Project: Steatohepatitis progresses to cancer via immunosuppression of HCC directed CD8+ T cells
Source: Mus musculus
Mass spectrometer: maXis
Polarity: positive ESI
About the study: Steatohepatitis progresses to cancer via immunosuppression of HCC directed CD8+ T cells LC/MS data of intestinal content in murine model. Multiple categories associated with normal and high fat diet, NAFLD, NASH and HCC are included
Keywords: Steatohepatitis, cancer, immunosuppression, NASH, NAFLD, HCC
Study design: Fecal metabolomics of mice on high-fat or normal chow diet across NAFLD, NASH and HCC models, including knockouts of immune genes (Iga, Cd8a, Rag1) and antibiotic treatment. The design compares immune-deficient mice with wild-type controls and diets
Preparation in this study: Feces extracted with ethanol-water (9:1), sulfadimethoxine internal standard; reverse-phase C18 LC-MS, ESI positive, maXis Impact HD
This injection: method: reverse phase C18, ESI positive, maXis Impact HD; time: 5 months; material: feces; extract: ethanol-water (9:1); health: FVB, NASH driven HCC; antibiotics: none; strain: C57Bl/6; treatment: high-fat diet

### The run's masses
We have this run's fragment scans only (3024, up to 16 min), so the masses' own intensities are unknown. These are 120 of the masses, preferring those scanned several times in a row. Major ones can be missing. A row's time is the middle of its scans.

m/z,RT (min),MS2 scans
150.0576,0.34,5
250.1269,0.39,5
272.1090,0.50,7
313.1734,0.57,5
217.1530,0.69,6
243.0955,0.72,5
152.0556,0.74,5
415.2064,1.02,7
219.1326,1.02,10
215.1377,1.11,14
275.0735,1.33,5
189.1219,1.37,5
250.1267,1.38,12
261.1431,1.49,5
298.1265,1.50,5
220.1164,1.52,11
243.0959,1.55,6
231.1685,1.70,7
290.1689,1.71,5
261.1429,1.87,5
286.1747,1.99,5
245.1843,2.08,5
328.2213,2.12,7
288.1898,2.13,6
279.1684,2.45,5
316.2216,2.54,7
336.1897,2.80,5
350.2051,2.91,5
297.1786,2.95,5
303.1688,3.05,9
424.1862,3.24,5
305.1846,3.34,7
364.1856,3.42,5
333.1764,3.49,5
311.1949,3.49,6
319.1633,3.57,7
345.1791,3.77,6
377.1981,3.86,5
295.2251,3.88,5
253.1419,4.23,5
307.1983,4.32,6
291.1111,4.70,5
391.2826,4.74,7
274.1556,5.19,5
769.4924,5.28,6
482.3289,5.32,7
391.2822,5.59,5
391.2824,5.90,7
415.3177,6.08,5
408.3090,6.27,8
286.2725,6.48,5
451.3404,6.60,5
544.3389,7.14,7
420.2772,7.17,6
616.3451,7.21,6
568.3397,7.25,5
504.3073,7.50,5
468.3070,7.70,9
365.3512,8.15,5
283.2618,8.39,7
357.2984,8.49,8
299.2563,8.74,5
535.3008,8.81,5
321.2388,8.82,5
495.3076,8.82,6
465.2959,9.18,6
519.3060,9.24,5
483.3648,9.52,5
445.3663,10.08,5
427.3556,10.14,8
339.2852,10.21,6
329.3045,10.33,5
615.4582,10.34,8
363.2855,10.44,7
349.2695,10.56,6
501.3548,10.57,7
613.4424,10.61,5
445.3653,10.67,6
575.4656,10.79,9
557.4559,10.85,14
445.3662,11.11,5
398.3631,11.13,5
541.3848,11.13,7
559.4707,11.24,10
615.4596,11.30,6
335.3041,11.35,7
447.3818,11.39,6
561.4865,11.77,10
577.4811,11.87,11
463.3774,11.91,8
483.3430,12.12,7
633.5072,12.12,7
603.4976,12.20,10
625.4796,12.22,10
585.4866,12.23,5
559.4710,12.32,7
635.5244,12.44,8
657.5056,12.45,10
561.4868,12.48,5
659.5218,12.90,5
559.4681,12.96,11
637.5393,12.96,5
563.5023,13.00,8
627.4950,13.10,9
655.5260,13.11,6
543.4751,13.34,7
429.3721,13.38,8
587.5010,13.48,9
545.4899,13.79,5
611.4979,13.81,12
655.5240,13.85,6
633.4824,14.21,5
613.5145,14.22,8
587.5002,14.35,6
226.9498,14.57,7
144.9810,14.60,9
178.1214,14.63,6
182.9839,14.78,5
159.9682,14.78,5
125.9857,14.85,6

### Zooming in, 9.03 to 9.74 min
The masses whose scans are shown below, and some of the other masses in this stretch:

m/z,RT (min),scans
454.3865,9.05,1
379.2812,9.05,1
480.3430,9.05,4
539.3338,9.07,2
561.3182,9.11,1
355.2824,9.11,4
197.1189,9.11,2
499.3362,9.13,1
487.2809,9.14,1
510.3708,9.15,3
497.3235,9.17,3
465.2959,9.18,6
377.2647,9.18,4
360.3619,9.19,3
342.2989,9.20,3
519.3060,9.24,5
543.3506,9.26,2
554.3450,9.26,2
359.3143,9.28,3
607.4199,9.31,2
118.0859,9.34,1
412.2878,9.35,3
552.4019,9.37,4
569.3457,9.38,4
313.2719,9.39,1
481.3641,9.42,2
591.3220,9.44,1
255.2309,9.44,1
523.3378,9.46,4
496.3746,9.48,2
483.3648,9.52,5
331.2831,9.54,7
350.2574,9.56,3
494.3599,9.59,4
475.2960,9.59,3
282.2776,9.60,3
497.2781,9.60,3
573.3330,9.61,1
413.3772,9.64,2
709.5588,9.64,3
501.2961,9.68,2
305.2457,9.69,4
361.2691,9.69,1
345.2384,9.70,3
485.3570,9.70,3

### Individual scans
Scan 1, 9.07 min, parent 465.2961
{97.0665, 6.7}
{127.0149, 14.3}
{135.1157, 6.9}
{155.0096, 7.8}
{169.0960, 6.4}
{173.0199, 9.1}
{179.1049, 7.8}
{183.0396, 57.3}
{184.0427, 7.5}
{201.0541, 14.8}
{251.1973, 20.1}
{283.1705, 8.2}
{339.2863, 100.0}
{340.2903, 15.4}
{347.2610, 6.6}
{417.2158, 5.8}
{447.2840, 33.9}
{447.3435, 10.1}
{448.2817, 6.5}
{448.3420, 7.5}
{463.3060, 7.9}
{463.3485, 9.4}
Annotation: Ion C23H46O7P+, likely [M+H]+ of C23H45O7P; structure open. Confidence 0.91. Class: Glycerophospholipids.
Chance of each structure for C23H45O7P [M+H]+: CCCCCCCCC=CCCCCCCCC(=O)OCC(O)COP(=O)(O)OCC (0.50); CCCCCCCCC=CCCCCCCCC(=O)OCC(O)COP(=O)(OC)OC (0.18); not listed (0.32)
Peak assignments: 447.2840 C23H44O6P+ (loss of H2O); 339.2863 C21H39O3+; 251.1973 C16H27O2+; 183.0396 C5H12O5P+; 179.1049 C11H15O2+; 173.0199 C3H10O6P+; 155.0096 C3H8O5P+; 135.1157 C10H15+; 127.0149 C2H8O4P+

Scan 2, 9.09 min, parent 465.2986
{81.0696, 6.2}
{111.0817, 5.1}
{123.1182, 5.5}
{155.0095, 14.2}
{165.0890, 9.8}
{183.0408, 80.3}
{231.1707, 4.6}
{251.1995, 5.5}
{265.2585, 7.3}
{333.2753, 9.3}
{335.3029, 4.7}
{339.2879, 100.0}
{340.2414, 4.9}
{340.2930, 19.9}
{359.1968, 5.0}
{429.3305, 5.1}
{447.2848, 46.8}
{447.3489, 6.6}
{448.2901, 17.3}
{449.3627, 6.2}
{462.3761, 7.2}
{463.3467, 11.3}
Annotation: Ion C23H46O7P+, likely [M+H]+ of C23H45O7P; structure open. Confidence 0.93. Class: Glycerophospholipids.
Chance of each structure for C23H45O7P [M+H]+: CCCCCCCCC=CCCCCCCCC(=O)OCC(O)COP(=O)(O)OCC (0.50); CCCCCCCCC=CCCCCCCCC(=O)OCC(O)COP(=O)(OC)OC (0.18); not listed (0.32)
Peak assignments: 447.2848 C23H44O6P+ (loss of H2O); 339.2879 C21H39O3+; 333.2753 C22H37O2+; 251.1995 C16H27O2+; 183.0408 C5H12O5P+; 165.0890 C10H13O2+; 155.0095 C3H8O5P+; 81.0696 C6H9+

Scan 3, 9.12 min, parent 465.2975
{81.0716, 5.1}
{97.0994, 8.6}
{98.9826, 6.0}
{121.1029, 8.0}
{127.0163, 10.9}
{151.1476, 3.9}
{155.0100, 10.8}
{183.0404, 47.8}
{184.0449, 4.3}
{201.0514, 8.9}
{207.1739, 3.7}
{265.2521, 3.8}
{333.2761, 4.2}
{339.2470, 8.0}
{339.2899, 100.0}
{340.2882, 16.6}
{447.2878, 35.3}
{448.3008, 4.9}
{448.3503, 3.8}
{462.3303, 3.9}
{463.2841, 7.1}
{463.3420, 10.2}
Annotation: Ion C23H46O7P+, likely [M+H]+ of C23H45O7P; structure open. Confidence 0.94. Class: Glycerophospholipids.
Chance of each structure for C23H45O7P [M+H]+: CCCCCCCCC=CCCCCCCCC(=O)OCC(O)COP(=O)(O)OCC (0.48); CCCCCCCCC=CCCCCCCCC(=O)OCC(O)COP(=O)(OC)OC (0.19); not listed (0.33)
Peak assignments: 447.2878 C23H44O6P+ (loss of H2O); 339.2899 C21H39O3+; 333.2761 C22H37O2+; 201.0514 C5H14O6P+; 183.0404 C5H12O5P+; 155.0100 C3H8O5P+; 98.9826 H4O4P+; 97.0994 C7H13+

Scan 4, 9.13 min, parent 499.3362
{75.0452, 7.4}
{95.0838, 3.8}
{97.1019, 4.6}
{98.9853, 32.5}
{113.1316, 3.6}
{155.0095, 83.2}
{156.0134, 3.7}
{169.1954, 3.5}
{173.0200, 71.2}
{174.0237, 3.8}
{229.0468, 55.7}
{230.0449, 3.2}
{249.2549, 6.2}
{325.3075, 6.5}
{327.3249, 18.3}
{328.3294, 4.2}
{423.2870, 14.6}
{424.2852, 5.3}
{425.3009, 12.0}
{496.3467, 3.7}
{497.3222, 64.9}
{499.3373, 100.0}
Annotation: Tentatively the lipid LPG O-18:0 (C24H51O8P, [M+H]+). Confidence 0.60.
Peak assignments: 499.3373 C24H52O8P+ precursor; 425.3009 C21H46O6P+ (loss of C3H6O2); 423.2870 C21H44O6P+ (loss of C3H8O2); 327.3249 C21H43O2+; 325.3075 C21H41O2+; 249.2549 C18H33+; 173.0200 C3H10O6P+; 169.1954 C12H25+; 155.0095 C3H8O5P+; 113.1316 C8H17+; 98.9853 H4O4P+; 97.1019 C7H13+; 95.0838 C7H11+; 75.0452 C3H7O2+

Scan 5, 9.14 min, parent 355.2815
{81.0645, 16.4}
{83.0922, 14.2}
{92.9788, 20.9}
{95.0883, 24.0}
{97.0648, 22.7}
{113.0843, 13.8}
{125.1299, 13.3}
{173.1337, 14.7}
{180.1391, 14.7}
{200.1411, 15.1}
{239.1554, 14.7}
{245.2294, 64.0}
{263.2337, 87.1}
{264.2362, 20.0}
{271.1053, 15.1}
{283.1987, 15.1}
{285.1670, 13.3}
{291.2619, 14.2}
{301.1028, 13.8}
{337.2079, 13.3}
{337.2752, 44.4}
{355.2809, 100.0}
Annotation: Probably MG 18:2, C21H38O4, as [M+H]+. Some main peaks are unassigned, so the spectrum may be mixed.

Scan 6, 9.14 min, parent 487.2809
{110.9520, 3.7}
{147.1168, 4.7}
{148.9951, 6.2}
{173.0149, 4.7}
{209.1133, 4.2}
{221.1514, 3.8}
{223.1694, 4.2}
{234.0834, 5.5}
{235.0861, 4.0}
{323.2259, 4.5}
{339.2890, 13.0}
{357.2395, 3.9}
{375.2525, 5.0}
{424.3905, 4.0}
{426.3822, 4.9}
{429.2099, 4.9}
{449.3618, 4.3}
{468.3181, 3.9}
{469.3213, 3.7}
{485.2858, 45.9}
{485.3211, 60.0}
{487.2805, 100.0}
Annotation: Appears at about the same time as scan 1, and together they fit one molecule, C23H45O7P, as [M+H]+ there and [M+Na]+ here. The ion is then C23H45NaO7P+.

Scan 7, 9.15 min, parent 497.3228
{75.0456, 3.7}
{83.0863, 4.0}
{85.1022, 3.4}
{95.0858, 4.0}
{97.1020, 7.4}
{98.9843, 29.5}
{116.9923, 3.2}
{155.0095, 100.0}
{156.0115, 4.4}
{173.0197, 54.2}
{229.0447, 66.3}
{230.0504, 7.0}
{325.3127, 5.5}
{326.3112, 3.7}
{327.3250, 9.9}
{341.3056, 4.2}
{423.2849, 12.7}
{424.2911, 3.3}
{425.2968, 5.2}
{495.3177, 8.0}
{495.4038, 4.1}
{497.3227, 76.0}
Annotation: Probably LPG O-18:1, C24H49O8P, as [M+H]+. Confidence 0.89.
Peak assignments: 497.3227 C24H50O8P+ precursor; 423.2849 C21H44O6P+ (loss of C3H6O2); 341.3056 C21H41O3+; 327.3250 C21H43O2+; 229.0447 C6H14O7P+; 173.0197 C3H10O6P+; 155.0095 C3H8O5P+; 98.9843 H4O4P+; 97.1020 C7H13+; 95.0858 C7H11+; 83.0863 C6H11+

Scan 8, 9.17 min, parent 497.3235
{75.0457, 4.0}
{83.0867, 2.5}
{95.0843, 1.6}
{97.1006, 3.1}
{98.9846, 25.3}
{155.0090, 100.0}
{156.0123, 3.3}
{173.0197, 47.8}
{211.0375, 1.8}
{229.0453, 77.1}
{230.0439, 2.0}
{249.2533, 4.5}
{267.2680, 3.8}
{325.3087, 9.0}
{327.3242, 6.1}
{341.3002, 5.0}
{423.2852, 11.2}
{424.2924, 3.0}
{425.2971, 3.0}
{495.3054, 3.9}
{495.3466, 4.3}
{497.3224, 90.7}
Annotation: Lipid LPG O-18:1 (C24H49O8P, [M+H]+); chains and positions are not fixed. Confidence 0.90.
Peak assignments: 497.3224 C24H50O8P+ precursor; 423.2852 C21H44O6P+ (loss of C3H6O2); 327.3242 C21H43O2+; 325.3087 C21H41O2+; 229.0453 C6H14O7P+; 173.0197 C3H10O6P+; 155.0090 C3H8O5P+; 98.9846 H4O4P+

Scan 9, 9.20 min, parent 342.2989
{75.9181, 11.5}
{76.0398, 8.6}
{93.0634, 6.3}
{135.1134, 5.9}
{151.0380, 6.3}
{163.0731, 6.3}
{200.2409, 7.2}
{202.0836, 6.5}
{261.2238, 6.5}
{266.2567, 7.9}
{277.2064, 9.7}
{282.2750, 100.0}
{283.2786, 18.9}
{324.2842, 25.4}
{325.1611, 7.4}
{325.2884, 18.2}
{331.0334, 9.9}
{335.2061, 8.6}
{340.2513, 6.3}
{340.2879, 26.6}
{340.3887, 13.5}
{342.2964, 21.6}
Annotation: Tentative composition C20H40NO3+. Some main peaks are unassigned, so the spectrum may be mixed.

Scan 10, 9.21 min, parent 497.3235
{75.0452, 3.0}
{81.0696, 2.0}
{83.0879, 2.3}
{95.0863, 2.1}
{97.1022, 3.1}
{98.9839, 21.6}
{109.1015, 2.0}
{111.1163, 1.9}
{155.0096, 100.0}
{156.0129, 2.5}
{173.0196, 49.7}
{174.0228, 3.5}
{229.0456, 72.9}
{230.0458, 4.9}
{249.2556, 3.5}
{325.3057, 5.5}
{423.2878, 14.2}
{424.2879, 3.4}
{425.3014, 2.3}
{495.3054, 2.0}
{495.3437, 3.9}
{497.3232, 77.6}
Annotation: Lipid LPG O-18:1 (C24H49O8P, [M+H]+); chains and positions are not fixed. Confidence 0.91.
Peak assignments: 497.3232 C24H50O8P+ precursor; 423.2878 C21H44O6P+ (loss of C3H6O2); 325.3057 C21H41O2+; 229.0456 C6H14O7P+; 173.0196 C3H10O6P+; 155.0096 C3H8O5P+; 98.9839 H4O4P+

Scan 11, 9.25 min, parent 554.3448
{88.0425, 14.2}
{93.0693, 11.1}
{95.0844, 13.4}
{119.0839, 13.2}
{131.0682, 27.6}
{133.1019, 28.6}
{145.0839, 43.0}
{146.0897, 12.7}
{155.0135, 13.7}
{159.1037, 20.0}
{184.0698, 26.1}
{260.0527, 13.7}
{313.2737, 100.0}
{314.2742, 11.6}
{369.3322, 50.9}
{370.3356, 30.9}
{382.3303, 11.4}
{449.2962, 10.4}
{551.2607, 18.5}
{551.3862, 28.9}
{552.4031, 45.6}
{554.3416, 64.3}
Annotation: Ion C26H53NO9P+, likely [M+H]+ of C26H52NO9P; structure open. Confidence 0.89. Class: Glycerophospholipids. This scan alone may not settle the call.
Peak assignments: 554.3416 C26H53NO9P+ precursor; 382.3303 C23H44NO3+; 369.3322 C23H45O3+; 313.2737 C19H37O3+; 145.0839 C7H13O3+; 133.1019 C10H13+; 119.0839 C9H11+; 95.0844 C7H11+; 93.0693 C7H9+

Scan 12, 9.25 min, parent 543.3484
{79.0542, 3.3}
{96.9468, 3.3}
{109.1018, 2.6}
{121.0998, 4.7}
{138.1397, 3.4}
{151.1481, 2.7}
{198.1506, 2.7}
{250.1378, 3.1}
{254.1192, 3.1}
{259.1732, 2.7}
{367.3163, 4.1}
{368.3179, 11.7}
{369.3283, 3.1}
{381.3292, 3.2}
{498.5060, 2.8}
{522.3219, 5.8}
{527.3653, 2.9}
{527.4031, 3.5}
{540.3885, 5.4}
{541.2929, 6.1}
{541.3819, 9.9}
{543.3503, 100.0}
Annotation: Precursor loses C6H8O6 to 367.3163. By mass alone: 151.1481 C11H19+, 109.1018 C8H13+, 79.0542 C6H7+. Formula: undetermined. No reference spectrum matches.

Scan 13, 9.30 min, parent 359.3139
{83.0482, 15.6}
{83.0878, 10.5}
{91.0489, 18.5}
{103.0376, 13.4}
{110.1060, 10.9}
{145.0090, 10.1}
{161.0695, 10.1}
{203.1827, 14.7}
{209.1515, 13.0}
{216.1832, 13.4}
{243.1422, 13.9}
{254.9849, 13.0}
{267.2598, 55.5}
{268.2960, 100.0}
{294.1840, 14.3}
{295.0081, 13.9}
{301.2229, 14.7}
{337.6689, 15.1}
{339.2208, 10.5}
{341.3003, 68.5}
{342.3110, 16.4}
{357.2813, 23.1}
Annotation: Ion formula C21H43O4+; adduct and structure open. This scan alone may not settle the call. Some main peaks are unassigned, so the spectrum may be mixed.

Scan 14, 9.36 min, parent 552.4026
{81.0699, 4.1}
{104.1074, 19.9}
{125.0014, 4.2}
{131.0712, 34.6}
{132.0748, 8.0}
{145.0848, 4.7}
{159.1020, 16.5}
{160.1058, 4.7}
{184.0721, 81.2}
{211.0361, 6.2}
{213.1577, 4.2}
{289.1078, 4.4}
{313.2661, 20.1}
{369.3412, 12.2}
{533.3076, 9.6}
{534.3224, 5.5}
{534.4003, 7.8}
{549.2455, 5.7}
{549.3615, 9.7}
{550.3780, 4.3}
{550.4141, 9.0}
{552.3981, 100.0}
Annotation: lysophosphatidylcholine; LPC 20:0; C28H58NO7P; [M+H]+.
Peak assignments: 552.3981 C28H59NO7P+ precursor; 211.0361 C6H12O6P+; 184.0721 C5H15NO4P+; 159.1020 C8H15O3+; 145.0848 C7H13O3+; 131.0712 C6H11O3+; 104.1074 C5H14NO+; 81.0699 C6H9+

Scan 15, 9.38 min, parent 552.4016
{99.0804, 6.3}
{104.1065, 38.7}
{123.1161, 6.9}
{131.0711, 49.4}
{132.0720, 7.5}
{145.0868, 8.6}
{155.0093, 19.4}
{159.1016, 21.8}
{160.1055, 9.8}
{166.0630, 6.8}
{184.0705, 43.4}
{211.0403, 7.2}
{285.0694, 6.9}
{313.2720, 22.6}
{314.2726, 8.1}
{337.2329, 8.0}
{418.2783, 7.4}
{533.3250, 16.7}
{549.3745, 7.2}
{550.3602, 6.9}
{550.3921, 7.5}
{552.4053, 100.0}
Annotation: [M+H]+ of LPC 20:0, C28H58NO7P (rule-based lipid annotation).
Peak assignments: 552.4053 C28H59NO7P+ precursor; 313.2720 C19H37O3+; 159.1016 C8H15O3+; 155.0093 C3H8O5P+; 131.0711 C6H11O3+; 123.1161 C9H15+; 104.1065 C5H14NO+; 99.0804 C6H11O+

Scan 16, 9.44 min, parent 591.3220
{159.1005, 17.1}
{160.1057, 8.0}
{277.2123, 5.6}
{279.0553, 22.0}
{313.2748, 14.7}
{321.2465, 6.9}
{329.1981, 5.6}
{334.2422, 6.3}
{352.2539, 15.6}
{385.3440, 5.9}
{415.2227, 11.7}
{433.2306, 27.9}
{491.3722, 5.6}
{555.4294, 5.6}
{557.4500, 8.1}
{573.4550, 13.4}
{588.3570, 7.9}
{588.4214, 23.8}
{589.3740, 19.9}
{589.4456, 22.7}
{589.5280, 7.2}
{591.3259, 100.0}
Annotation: Ion formula C27H53NaO10P+; adduct and structure open. This ion alone may not settle the call.

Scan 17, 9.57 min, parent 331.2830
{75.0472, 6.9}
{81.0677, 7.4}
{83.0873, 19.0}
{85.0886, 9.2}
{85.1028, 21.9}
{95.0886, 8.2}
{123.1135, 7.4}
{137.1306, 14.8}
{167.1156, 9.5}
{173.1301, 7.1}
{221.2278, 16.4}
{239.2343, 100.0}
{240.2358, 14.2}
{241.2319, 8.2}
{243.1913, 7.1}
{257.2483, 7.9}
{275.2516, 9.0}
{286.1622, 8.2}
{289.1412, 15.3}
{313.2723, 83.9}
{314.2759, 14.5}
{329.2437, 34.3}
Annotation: Ion formula C19H39O4+; adduct and structure open. Confidence 0.98.
Peak assignments: 313.2723 C19H37O3+ (loss of H2O); 257.2483 C16H33O2+ (loss of C3H6O2); 239.2343 C16H31O+ (loss of C3H8O3); 137.1306 C10H17+

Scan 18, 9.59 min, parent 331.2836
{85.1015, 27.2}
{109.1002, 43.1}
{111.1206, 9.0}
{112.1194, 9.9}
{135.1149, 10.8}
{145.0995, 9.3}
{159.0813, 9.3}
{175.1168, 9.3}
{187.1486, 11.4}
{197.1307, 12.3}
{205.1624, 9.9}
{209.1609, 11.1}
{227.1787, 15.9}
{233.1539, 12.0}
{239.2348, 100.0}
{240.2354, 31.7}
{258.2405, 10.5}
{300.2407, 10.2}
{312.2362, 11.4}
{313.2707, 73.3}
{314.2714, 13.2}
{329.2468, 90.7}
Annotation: Ion formula C19H39O4+; adduct and structure open. Confidence 0.98.
Peak assignments: 313.2707 C19H37O3+ (loss of H2O); 239.2348 C16H31O+ (loss of C3H8O3); 145.0995 C11H13+; 135.1149 C10H15+; 109.1002 C8H13+; 85.1015 C6H13+

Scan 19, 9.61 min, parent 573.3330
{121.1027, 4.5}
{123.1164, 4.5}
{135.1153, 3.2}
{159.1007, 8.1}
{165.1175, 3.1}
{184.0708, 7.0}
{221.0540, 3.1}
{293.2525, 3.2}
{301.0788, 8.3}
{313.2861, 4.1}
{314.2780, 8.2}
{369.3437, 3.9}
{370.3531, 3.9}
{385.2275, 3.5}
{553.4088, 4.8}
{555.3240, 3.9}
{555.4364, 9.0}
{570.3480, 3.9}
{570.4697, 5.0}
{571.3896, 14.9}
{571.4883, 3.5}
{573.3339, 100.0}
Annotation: Precursor loses H2O to 555.3240. By mass alone: 123.1164 C9H15+. Formula: undetermined. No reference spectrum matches.

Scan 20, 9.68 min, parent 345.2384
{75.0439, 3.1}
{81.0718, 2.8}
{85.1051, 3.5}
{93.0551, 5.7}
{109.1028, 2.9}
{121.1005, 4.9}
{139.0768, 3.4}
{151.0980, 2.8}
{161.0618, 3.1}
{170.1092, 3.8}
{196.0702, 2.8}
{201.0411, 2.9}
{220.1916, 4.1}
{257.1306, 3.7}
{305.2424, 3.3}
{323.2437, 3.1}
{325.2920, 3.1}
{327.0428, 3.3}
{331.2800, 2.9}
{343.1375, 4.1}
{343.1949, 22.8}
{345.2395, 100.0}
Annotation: Tentative composition C22H33O3+. This scan alone may not settle the call.

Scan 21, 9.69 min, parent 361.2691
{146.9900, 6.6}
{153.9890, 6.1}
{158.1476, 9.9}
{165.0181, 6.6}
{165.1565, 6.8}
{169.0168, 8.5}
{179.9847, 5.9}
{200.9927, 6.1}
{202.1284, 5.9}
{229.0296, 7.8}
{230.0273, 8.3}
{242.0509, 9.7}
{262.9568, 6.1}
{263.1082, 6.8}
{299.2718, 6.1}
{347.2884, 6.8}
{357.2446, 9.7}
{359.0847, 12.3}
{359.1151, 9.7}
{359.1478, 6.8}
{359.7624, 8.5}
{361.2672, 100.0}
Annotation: Ion formula C21H38NaO3+; adduct and structure open. This ion alone may not settle the call.

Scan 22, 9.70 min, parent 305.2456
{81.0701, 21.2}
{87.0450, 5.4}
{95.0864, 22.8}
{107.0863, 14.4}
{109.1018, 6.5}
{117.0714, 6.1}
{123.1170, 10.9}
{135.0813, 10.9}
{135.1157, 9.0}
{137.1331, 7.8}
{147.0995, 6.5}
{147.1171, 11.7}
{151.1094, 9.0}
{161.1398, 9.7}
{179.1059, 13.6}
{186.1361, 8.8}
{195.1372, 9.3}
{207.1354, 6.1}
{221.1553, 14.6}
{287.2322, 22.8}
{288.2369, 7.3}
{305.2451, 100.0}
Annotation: Ion formula C20H33O2+; adduct and structure open. Confidence 0.99.
Peak assignments: 305.2451 C20H33O2+ precursor; 207.1354 C13H19O2+ (loss of C7H14); 195.1372 C12H19O2+; 179.1059 C11H15O2+; 147.1171 C11H15+; 137.1331 C10H17+; 135.1157 C10H15+; 135.0813 C9H11O+; 123.1170 C9H15+; 109.1018 C8H13+; 107.0863 C8H11+; 95.0864 C7H11+; 87.0450 C4H7O2+; 81.0701 C6H9+

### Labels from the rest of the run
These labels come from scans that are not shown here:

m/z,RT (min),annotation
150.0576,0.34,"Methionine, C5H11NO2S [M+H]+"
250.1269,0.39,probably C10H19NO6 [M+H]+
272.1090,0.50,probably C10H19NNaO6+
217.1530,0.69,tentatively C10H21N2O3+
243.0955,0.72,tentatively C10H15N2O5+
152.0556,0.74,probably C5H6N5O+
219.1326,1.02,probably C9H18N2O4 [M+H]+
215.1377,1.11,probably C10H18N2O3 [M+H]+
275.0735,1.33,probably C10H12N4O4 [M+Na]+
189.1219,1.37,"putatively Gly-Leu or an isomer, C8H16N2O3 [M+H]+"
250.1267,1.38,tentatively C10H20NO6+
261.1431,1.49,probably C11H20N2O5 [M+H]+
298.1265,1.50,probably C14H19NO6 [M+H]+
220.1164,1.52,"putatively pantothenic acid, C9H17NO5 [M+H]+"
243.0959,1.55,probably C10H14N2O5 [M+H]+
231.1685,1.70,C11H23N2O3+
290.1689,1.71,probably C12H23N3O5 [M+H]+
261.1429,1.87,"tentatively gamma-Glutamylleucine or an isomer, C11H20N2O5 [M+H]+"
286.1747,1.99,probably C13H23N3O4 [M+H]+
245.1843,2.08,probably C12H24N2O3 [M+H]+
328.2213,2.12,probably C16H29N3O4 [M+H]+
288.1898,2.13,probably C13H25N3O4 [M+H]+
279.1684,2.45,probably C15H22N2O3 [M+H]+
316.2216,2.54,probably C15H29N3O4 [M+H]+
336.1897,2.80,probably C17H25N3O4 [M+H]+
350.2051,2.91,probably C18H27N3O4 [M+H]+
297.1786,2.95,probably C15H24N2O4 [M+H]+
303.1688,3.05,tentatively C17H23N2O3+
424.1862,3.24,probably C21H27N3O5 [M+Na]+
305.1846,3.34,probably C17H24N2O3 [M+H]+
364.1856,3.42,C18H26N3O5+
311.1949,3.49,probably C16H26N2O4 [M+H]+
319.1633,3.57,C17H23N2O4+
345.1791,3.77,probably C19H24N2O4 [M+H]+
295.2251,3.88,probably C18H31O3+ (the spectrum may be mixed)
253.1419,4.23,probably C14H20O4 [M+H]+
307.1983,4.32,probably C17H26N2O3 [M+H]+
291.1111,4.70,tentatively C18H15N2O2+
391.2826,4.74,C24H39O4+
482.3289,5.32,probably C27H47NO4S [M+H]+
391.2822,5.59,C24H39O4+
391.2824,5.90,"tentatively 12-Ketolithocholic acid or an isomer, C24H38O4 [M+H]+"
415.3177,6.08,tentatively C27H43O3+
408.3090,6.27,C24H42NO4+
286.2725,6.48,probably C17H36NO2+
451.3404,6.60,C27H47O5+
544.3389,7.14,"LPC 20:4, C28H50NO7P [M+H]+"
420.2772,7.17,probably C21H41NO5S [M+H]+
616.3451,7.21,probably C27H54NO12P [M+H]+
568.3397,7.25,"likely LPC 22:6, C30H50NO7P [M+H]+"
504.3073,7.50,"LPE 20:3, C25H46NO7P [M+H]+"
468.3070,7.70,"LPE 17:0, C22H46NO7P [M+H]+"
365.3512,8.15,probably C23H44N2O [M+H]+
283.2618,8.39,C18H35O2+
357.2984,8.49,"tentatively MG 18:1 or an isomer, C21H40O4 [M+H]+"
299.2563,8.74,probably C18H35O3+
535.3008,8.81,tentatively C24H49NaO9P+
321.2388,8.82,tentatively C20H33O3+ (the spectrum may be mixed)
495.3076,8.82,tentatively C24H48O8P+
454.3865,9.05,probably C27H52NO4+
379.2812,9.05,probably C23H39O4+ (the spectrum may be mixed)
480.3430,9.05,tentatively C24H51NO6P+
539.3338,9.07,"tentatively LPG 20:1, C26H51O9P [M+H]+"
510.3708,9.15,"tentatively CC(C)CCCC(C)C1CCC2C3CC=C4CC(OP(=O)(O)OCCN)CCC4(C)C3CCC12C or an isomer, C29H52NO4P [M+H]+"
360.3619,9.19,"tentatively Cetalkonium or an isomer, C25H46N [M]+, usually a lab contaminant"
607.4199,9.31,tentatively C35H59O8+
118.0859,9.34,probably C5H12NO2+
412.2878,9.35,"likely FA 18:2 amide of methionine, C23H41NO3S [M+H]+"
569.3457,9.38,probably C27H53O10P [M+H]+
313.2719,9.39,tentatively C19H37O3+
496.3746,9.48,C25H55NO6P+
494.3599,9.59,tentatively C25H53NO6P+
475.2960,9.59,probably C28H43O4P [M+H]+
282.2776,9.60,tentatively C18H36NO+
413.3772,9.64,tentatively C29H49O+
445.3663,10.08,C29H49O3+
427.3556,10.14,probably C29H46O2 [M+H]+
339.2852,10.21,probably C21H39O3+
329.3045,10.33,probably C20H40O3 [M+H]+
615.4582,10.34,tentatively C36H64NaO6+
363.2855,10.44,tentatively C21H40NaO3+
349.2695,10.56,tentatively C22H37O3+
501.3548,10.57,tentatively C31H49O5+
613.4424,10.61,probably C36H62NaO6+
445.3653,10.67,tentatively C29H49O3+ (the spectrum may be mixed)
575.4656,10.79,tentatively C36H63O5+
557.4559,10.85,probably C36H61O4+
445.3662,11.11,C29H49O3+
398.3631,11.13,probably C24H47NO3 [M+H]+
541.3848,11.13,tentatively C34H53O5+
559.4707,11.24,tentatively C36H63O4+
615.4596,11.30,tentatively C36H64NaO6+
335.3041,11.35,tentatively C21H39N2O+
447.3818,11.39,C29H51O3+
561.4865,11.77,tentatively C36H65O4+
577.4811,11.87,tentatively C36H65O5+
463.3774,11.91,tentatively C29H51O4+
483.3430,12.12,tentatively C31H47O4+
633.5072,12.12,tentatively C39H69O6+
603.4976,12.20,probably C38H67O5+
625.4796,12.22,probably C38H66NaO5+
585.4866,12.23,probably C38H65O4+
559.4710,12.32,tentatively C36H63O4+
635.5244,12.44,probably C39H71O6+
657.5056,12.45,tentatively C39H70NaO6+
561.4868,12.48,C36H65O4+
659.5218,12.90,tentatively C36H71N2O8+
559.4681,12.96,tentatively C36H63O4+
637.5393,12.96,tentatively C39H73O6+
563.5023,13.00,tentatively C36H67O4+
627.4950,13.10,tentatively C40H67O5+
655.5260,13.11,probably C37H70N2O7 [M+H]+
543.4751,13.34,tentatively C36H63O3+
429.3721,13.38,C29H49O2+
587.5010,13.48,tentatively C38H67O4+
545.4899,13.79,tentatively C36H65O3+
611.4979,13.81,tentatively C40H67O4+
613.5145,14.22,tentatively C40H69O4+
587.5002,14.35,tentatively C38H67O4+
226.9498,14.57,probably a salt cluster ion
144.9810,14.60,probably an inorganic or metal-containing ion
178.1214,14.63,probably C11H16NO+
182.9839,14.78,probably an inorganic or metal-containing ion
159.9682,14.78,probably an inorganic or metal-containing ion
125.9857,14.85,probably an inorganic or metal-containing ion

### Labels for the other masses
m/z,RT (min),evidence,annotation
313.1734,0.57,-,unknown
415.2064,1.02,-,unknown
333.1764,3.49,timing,probably [M+Na]+ of the molecule that gives 311.1949 (C16H26N2O4)
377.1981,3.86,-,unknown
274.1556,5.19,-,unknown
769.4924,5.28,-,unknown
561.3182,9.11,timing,probably [M+Na]+ of the molecule that gives 539.3338 (tentatively LPG 20:1)
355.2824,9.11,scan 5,"likely MG 18:2, C21H38O4 [M+H]+ (the spectrum may be mixed)"
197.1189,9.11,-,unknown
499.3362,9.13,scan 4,"tentatively LPG O-18:0, C24H51O8P [M+H]+"
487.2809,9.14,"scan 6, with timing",probably [M+Na]+ of the molecule that gives 465.2959 (C23H45O7P)
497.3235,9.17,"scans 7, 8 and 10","likely LPG O-18:1, C24H49O8P [M+H]+"
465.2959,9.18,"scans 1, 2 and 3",probably C23H45O7P [M+H]+
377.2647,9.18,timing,probably [M+Na]+ of the molecule that gives 355.2824 (likely MG 18:2)
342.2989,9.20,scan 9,tentatively C20H40NO3+ (the spectrum may be mixed)
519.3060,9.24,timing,probably [M+Na]+ of the molecule that gives 497.3235 (likely LPG O-18:1)
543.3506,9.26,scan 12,unknown
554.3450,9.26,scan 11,probably C26H52NO9P [M+H]+
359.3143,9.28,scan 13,probably C21H43O4+ (the spectrum may be mixed)
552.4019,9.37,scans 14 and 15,"LPC 20:0, C28H58NO7P [M+H]+"
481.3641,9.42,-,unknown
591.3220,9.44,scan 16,probably C27H53NaO10P+
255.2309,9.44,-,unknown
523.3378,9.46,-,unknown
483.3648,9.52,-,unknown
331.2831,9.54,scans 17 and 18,C19H39O4+
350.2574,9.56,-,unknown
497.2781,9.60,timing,probably [M+Na]+ of the molecule that gives 475.2960 (C28H43O4P)
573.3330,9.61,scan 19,unknown
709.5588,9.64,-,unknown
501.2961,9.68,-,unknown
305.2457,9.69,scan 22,C20H33O2+
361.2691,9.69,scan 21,probably C21H38NaO3+
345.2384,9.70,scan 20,tentatively C22H33O3+
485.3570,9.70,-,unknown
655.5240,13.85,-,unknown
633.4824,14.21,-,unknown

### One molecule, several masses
- At 3.49 min, 2 masses probably come from one molecule, C16H26N2O4: 311.1949 [M+H]+ and 333.1764 [M+Na]+.
- At 9.07 min, 2 masses probably come from one molecule, tentatively LPG 20:1 (C26H51O9P): 539.3338 [M+H]+ and 561.3182 [M+Na]+.
- At 9.11 min, 2 masses probably come from one molecule, likely MG 18:2 (C21H38O4): 355.2824 [M+H]+ and 377.2647 [M+Na]+.
- At 9.17 min, 2 masses probably come from one molecule, likely LPG O-18:1 (C24H49O8P): 497.3235 [M+H]+ and 519.3060 [M+Na]+.
- At 9.18 min, 2 masses probably come from one molecule, C23H45O7P: 465.2959 [M+H]+ and 487.2809 [M+Na]+.
- At 9.59 min, 2 masses probably come from one molecule, C28H43O4P: 475.2960 [M+H]+ and 497.2781 [M+Na]+.